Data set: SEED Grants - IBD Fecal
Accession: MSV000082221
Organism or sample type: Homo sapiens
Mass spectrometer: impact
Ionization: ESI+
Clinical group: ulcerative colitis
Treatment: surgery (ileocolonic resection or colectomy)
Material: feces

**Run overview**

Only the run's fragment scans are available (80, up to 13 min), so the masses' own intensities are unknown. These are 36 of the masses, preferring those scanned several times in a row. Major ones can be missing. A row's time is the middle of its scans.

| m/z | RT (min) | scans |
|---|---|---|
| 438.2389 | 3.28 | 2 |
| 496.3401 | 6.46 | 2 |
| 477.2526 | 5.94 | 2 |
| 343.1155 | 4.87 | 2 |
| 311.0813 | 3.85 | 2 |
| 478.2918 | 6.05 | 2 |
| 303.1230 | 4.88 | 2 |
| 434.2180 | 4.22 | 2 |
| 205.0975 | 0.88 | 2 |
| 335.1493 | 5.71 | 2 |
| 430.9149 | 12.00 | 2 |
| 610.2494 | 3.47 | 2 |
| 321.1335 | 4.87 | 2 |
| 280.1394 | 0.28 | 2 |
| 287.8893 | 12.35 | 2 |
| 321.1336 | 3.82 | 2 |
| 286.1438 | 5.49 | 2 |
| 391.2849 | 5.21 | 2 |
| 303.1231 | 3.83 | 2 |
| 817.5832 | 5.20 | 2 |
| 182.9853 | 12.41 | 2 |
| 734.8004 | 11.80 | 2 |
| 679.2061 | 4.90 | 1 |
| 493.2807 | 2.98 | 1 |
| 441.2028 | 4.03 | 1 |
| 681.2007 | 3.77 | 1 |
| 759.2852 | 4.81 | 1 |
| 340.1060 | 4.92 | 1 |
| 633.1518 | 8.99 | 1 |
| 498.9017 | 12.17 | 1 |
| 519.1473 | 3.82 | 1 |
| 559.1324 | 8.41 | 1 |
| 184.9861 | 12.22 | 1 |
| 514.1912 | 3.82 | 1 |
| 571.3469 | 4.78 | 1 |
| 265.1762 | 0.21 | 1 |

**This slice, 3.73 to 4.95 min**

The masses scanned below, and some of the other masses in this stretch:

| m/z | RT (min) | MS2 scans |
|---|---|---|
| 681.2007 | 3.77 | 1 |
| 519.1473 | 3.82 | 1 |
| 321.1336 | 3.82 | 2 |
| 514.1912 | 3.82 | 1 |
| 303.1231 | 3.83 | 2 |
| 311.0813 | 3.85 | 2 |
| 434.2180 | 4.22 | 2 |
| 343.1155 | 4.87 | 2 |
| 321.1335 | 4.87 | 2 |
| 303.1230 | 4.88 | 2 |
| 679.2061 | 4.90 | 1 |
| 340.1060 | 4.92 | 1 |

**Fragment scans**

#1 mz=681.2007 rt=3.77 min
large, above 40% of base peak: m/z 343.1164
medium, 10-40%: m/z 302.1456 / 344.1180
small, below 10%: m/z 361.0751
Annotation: Ion C29H38NaO17+, likely [M+Na]+ of C29H38O17; structure open. Estimated probability 0.72.
Peak formulas, by exact mass: m/z 361.0751 C12H18NaO11+; m/z 343.1164 C17H20NaO6+

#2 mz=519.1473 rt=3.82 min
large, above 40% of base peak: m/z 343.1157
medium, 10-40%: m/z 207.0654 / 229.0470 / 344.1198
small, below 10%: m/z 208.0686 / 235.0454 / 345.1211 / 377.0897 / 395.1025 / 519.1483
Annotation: Likely mycophenolic acid acyl glucuronide, COc1c(C)c2c(c(O)c1CC=C(C)CCC(=O)OC1OC(C(=O)O)C(O)C(O)C1O)C(=O)OC2 or a close isomer (C23H28O12, [M+Na]+). Estimated probability 0.73. Likely class: Organooxygen compounds.
Peak formulas, by exact mass: m/z 519.1483 precursor; m/z 343.1157 C17H20NaO6+ (C6H8O6 lost); m/z 235.0454 C8H11O8+; m/z 229.0470 C11H10NaO4+; m/z 207.0654 C11H11O4+

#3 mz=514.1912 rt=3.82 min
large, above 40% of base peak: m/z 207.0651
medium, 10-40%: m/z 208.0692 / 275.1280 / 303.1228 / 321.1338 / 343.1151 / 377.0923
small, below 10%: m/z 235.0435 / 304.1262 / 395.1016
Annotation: Elutes with scan 2, and together they fit one molecule, C23H28O12, as [M+Na]+ there and [M+NH4]+ here. [M+NH4]+ of C23H28O12; a weak lead is mycophenolic acid acyl glucuronide, COc1c(C)c2c(c(O)c1CC=C(C)CCC(=O)OC1OC(C(=O)O)C(O)C(O)C1O)C(=O)OC2 or something close to it. Estimated probability 0.66. Likely class: Organooxygen compounds.
Peak formulas, by exact mass: m/z 321.1338 C17H21O6+ (C6H11NO6 lost); m/z 303.1228 C17H19O5+; m/z 275.1280 C16H19O4+; m/z 207.0651 C11H11O4+

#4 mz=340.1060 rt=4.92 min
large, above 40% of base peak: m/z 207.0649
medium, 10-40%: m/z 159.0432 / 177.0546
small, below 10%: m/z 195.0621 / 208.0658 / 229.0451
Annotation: Candidate ion formulas, none certain: C14H19N3O5P+, score 0.09.

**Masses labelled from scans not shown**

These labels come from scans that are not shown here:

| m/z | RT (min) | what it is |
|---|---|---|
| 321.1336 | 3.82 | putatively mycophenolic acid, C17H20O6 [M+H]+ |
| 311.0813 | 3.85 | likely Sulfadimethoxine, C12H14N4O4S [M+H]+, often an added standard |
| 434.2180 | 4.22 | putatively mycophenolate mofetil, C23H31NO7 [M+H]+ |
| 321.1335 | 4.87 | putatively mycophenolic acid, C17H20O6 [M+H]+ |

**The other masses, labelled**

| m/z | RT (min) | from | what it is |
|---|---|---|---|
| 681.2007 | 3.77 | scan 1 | probably C29H38O17 [M+Na]+ |
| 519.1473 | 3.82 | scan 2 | likely mycophenolic acid acyl glucuronide or an isomer, C23H28O12 [M+Na]+ |
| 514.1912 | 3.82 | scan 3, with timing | probably [M+NH4]+ of the molecule that gives 519.1473 (likely mycophenolic acid acyl glucuronide or an isomer) |
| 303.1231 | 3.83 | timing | probably [M+H-H2O]+ of the molecule that gives 321.1336 (putatively mycophenolic acid) |
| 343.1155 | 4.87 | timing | probably [M+Na]+ of the molecule that gives 321.1335 (putatively mycophenolic acid) |
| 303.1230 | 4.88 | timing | probably [M+H-H2O]+ of the molecule that gives 321.1335 (putatively mycophenolic acid) |
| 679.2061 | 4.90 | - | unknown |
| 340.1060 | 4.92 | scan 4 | unknown |

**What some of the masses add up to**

- At 3.82 min, 2 masses probably come from one molecule, likely mycophenolic acid acyl glucuronide or an isomer (C23H28O12): 519.1473 [M+Na]+ and 514.1912 [M+NH4]+.
- At 3.82 min, 2 masses probably come from one molecule, putatively mycophenolic acid (C17H20O6): 321.1336 [M+H]+ and 303.1231 [M+H-H2O]+.
- At 4.87 min, 3 masses probably come from one molecule, putatively mycophenolic acid (C17H20O6): 321.1335 [M+H]+, 343.1155 [M+Na]+ and 303.1230 [M+H-H2O]+.